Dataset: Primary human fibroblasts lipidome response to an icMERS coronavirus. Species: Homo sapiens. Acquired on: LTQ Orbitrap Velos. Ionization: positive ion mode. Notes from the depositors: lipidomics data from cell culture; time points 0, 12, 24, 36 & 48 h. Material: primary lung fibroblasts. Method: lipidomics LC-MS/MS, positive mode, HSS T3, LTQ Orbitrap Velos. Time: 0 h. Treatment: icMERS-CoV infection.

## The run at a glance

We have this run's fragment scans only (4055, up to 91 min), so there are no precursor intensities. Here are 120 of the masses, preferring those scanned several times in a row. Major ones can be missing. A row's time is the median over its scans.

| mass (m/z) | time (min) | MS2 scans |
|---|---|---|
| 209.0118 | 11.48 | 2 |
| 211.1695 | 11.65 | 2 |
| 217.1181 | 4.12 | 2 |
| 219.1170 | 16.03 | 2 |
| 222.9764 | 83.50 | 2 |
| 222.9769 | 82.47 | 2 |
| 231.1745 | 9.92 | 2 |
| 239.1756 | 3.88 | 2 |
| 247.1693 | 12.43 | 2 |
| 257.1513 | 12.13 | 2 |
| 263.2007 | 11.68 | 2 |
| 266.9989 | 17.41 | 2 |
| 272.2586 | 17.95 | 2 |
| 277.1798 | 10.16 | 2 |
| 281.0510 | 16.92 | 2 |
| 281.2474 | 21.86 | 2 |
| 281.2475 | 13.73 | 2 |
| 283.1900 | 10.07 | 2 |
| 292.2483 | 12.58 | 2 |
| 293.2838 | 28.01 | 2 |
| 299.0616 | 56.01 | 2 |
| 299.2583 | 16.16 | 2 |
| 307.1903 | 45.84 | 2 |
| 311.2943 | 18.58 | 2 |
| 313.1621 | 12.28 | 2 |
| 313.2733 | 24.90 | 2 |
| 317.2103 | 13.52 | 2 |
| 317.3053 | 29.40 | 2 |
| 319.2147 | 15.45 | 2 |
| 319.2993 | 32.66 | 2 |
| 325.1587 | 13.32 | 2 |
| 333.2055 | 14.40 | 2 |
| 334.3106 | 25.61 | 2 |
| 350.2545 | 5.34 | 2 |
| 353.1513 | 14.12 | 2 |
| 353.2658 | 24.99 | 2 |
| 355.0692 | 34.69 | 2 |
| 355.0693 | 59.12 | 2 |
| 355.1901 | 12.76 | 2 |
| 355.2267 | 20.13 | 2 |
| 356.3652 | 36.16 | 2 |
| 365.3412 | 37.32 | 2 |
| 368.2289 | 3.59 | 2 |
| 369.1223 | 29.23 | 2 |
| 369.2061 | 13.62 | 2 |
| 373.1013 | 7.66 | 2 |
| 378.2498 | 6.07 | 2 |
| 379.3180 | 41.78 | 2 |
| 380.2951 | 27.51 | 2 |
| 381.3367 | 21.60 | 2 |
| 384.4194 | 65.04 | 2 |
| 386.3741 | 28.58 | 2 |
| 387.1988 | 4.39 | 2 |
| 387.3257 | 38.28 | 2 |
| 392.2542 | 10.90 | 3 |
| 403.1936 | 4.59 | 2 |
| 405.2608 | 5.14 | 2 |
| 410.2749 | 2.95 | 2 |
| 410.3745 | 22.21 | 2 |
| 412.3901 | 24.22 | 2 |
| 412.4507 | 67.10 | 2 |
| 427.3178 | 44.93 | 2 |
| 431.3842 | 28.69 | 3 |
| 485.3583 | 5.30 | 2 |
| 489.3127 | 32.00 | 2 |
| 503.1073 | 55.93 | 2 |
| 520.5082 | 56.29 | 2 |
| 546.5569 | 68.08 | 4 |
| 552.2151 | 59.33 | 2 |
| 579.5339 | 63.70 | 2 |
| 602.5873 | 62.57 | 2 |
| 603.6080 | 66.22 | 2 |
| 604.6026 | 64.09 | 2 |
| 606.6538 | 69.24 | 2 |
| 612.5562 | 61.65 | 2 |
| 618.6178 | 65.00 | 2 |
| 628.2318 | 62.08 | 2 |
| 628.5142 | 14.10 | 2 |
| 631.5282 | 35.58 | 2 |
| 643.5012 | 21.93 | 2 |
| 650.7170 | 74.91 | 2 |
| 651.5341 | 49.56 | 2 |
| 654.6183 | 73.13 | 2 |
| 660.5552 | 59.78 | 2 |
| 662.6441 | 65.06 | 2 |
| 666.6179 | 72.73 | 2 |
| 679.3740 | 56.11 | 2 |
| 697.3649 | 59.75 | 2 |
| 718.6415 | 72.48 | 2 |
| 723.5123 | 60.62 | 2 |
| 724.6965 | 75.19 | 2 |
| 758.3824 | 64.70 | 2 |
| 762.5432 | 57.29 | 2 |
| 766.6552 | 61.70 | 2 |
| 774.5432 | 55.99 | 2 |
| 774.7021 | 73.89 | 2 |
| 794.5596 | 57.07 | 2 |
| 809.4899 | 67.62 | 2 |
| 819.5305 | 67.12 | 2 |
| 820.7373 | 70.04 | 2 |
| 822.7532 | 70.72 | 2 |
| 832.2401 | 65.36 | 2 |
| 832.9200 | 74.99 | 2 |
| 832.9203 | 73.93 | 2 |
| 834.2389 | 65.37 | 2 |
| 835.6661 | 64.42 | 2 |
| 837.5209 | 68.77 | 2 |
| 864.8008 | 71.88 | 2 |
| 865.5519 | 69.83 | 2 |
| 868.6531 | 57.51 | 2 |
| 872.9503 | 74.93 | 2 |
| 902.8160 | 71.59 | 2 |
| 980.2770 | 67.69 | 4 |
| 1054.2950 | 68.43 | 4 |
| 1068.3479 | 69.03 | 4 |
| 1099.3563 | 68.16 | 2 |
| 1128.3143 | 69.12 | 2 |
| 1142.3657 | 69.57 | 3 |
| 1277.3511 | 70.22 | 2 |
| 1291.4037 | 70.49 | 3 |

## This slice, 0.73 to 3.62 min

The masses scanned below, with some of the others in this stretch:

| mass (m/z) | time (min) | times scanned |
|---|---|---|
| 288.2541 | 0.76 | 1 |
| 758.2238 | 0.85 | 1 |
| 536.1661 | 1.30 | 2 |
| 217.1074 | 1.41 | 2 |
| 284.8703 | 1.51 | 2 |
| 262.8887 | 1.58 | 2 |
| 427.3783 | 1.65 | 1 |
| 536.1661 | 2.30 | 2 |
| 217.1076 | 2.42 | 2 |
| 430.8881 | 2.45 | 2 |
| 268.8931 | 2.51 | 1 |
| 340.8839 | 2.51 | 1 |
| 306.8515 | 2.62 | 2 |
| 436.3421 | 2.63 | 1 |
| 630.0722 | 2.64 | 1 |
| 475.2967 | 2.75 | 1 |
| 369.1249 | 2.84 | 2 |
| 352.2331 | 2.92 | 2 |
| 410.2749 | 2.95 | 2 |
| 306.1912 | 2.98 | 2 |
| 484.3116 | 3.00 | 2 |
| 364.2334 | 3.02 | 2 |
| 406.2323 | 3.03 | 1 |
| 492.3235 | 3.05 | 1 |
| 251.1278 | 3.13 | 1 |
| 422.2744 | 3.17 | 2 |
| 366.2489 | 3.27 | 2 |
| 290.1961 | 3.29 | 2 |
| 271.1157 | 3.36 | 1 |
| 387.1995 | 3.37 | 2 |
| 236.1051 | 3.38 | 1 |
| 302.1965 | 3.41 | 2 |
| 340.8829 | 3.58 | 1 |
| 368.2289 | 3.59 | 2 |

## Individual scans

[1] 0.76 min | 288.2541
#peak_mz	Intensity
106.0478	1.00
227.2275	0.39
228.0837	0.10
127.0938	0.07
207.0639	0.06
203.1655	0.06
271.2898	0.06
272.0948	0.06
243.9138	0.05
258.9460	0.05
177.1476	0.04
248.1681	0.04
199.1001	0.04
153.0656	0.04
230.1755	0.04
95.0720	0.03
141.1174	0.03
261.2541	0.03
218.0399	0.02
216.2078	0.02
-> Tentative composition C16H34NO3+. This scan alone may not settle the call. Much of the strong signal is not assigned to this ion.

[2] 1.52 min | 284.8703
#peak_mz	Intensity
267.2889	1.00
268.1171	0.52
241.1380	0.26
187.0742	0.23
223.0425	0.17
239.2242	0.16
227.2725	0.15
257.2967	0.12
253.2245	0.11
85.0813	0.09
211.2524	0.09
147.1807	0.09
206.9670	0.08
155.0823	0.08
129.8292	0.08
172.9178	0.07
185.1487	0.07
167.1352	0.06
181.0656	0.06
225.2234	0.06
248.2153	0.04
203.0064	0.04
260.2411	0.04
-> Reads as inorganic or metal-containing ion. This scan alone may not settle the call.

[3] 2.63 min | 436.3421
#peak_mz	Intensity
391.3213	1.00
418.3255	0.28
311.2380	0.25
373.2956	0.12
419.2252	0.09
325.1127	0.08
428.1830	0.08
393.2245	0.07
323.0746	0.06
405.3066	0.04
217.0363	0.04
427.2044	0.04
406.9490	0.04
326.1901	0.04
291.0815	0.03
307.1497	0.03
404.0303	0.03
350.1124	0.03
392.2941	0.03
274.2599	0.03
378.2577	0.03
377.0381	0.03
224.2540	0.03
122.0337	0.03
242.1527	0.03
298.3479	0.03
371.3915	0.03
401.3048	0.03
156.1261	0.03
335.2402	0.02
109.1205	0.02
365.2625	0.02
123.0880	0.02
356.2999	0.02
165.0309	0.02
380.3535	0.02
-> Tentative composition C26H46NO4+.

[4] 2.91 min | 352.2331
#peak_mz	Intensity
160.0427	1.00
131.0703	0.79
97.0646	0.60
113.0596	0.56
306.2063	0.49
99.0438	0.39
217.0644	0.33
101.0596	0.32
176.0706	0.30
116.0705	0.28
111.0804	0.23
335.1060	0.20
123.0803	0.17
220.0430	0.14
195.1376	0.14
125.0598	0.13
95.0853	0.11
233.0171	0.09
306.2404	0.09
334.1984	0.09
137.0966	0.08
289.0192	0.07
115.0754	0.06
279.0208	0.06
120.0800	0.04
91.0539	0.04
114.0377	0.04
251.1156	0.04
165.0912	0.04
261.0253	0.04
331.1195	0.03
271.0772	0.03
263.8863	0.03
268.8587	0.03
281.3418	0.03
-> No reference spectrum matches. No confident formula. Small ions: 131.0703 C6H11O3+, 113.0596 C6H9O2+, 101.0596 C5H9O2+, 99.0438 C5H7O2+, 97.0646 C6H9O+.

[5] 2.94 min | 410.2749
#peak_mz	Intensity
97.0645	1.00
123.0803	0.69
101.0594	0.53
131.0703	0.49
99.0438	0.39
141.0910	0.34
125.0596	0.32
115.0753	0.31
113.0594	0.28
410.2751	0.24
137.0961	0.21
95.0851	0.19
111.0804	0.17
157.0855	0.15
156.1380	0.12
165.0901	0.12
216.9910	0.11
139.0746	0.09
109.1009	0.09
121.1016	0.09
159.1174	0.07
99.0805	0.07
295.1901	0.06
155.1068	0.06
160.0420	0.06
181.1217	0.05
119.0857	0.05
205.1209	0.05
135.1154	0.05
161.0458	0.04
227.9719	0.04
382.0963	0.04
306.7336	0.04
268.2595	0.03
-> Assigned product ions: 131.0703 C6H11O3+, 123.0803 C8H11O+, 101.0594 C5H9O2+, 97.0645 C6H9O+. Likely formula C19H36O8 ([M+NH4]+, ion C19H40NO8+).

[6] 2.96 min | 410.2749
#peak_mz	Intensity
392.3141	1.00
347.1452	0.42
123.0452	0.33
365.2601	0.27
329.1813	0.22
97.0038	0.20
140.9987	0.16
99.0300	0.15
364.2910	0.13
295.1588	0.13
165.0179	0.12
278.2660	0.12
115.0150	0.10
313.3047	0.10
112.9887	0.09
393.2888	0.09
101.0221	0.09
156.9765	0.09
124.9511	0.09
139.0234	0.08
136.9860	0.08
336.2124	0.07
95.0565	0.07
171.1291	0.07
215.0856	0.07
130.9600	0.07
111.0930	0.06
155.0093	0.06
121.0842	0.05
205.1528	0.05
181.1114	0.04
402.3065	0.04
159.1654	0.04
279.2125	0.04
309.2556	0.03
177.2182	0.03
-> Tentative composition C19H40NO8+. This scan alone may not settle the call. Much of the strong signal is not assigned to this ion.

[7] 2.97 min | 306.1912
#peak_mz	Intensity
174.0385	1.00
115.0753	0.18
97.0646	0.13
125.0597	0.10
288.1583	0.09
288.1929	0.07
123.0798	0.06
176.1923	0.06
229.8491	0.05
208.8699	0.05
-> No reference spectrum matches. No confident formula. Small ions: 115.0753 C6H11O2+, 97.0646 C6H9O+.

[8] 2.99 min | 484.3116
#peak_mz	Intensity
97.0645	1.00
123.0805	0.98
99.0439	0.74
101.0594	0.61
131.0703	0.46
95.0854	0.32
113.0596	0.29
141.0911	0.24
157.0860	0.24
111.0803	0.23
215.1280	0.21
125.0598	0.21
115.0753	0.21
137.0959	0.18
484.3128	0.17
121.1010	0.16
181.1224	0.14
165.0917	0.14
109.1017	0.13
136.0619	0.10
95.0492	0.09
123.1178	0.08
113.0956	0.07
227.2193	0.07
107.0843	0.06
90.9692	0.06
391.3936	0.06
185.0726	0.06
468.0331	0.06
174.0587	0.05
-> Likely formula C22H42O10 ([M+NH4]+, ion C22H46NO10+).

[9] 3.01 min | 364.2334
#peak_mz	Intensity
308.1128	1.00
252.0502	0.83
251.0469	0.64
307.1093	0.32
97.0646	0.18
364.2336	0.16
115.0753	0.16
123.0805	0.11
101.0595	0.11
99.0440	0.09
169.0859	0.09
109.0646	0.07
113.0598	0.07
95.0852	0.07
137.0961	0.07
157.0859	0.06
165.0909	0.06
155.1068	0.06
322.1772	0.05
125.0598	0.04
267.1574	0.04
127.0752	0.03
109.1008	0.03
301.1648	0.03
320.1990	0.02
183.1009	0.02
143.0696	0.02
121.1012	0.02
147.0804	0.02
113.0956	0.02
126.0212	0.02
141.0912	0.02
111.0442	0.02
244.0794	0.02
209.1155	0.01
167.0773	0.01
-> Tentative composition C17H34NO7+. Much of the strong signal is not assigned to this ion.

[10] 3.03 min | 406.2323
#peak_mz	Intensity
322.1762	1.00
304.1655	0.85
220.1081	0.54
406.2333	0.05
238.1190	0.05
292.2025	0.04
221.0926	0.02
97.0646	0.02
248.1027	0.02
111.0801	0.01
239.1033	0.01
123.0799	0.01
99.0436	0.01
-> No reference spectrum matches. Tentative formulas, best first: C21H32N3O5+ 0.15.

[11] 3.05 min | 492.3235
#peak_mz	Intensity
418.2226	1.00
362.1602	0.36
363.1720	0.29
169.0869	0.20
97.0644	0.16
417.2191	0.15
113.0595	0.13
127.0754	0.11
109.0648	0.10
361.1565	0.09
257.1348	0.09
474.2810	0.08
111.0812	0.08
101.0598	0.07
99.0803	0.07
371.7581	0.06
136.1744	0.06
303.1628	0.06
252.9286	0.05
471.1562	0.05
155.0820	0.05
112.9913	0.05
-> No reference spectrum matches. No confident formula. Small ions: 127.0754 C7H11O2+, 113.0595 C6H9O2+, 109.0648 C7H9O+, 101.0598 C5H9O2+, 97.0644 C6H9O+.

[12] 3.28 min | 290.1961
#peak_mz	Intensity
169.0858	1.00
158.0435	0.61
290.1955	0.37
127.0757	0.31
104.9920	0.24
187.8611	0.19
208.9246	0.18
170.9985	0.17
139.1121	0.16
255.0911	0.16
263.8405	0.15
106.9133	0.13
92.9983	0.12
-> Tentative composition C14H28NO5+. This scan alone may not settle the call.

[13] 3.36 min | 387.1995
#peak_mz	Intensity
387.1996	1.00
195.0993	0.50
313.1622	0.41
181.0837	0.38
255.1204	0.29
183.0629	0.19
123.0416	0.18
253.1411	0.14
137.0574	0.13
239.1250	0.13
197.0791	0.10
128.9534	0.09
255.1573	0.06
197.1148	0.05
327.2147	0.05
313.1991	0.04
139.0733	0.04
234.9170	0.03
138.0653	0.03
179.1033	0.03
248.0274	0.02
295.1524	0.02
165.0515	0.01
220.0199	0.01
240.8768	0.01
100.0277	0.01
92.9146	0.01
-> Likely formula C17H32O8 ([M+Na]+, ion C17H32NaO8+).

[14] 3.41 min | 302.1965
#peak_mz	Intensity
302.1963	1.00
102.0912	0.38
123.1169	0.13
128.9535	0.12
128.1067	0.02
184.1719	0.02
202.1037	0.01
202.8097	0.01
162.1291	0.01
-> Tentatively CC1(C)CC(OC(=O)CCC(=O)O)CC(C)(C)N1CCO (C15H27NO5, [M+H]+).
Structure candidates for C15H27NO5 [M+H]+, most likely first: CC1(C)CC(OC(=O)CCC(=O)O)CC(C)(C)N1CCO, p=62%; CC1(C)CC(O)CC(C)(C)N1CCOC(=O)CCC(=O)O, p=5%; CCON1C(C)(C)CC(OC(=O)CCC(=O)O)CC1(C)C, p=4%; CC(O)N1C(C)(C)CC(OC(=O)CCC(=O)O)CC1(C)C, p=3%; not listed, p=26%

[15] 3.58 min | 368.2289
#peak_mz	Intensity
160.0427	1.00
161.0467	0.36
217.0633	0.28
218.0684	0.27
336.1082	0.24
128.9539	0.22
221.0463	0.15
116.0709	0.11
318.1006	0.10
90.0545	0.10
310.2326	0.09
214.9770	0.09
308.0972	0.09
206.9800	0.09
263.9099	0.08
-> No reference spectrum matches. No confident formula. Small ions: 116.0709 C5H10NO2+, 90.0545 C3H8NO2+.

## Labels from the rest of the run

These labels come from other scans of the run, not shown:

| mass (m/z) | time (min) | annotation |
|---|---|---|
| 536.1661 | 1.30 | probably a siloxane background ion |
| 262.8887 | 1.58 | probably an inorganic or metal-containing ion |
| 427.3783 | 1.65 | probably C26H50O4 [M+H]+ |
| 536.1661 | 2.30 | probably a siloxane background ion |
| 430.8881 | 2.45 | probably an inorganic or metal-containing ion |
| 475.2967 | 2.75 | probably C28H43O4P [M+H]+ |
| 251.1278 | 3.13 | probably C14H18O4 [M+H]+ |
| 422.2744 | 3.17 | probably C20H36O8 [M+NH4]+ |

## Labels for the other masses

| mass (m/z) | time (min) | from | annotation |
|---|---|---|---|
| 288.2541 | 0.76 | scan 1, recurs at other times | tentatively C16H34NO3+ (the spectrum may be mixed) (perhaps background, or a peak's tail) |
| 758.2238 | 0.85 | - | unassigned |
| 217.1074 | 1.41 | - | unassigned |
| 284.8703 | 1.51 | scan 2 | probably an inorganic or metal-containing ion |
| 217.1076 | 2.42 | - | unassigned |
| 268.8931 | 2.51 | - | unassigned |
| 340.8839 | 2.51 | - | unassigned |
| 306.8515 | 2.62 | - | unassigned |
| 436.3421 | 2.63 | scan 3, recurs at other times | tentatively C26H46NO4+ (perhaps background, or a peak's tail) |
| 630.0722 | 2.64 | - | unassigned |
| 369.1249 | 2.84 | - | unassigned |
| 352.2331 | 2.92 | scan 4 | unassigned |
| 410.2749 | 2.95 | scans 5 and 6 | probably C19H36O8 [M+NH4]+ |
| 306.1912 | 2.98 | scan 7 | unassigned |
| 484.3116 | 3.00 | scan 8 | probably C22H42O10 [M+NH4]+ |
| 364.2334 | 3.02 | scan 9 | tentatively C17H34NO7+ (the spectrum may be mixed) |
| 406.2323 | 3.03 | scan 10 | unassigned |
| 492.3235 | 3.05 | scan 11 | unassigned |
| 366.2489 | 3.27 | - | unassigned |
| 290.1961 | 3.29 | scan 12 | tentatively C14H28NO5+ |
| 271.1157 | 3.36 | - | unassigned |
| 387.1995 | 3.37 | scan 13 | probably C17H32O8 [M+Na]+ |
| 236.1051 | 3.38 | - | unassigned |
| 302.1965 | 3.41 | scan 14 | tentatively CC1(C)CC(OC(=O)CCC(=O)O)CC(C)(C)N1CCO, C15H27NO5 [M+H]+, usually a lab contaminant |
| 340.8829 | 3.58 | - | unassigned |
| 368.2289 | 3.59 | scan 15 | unassigned |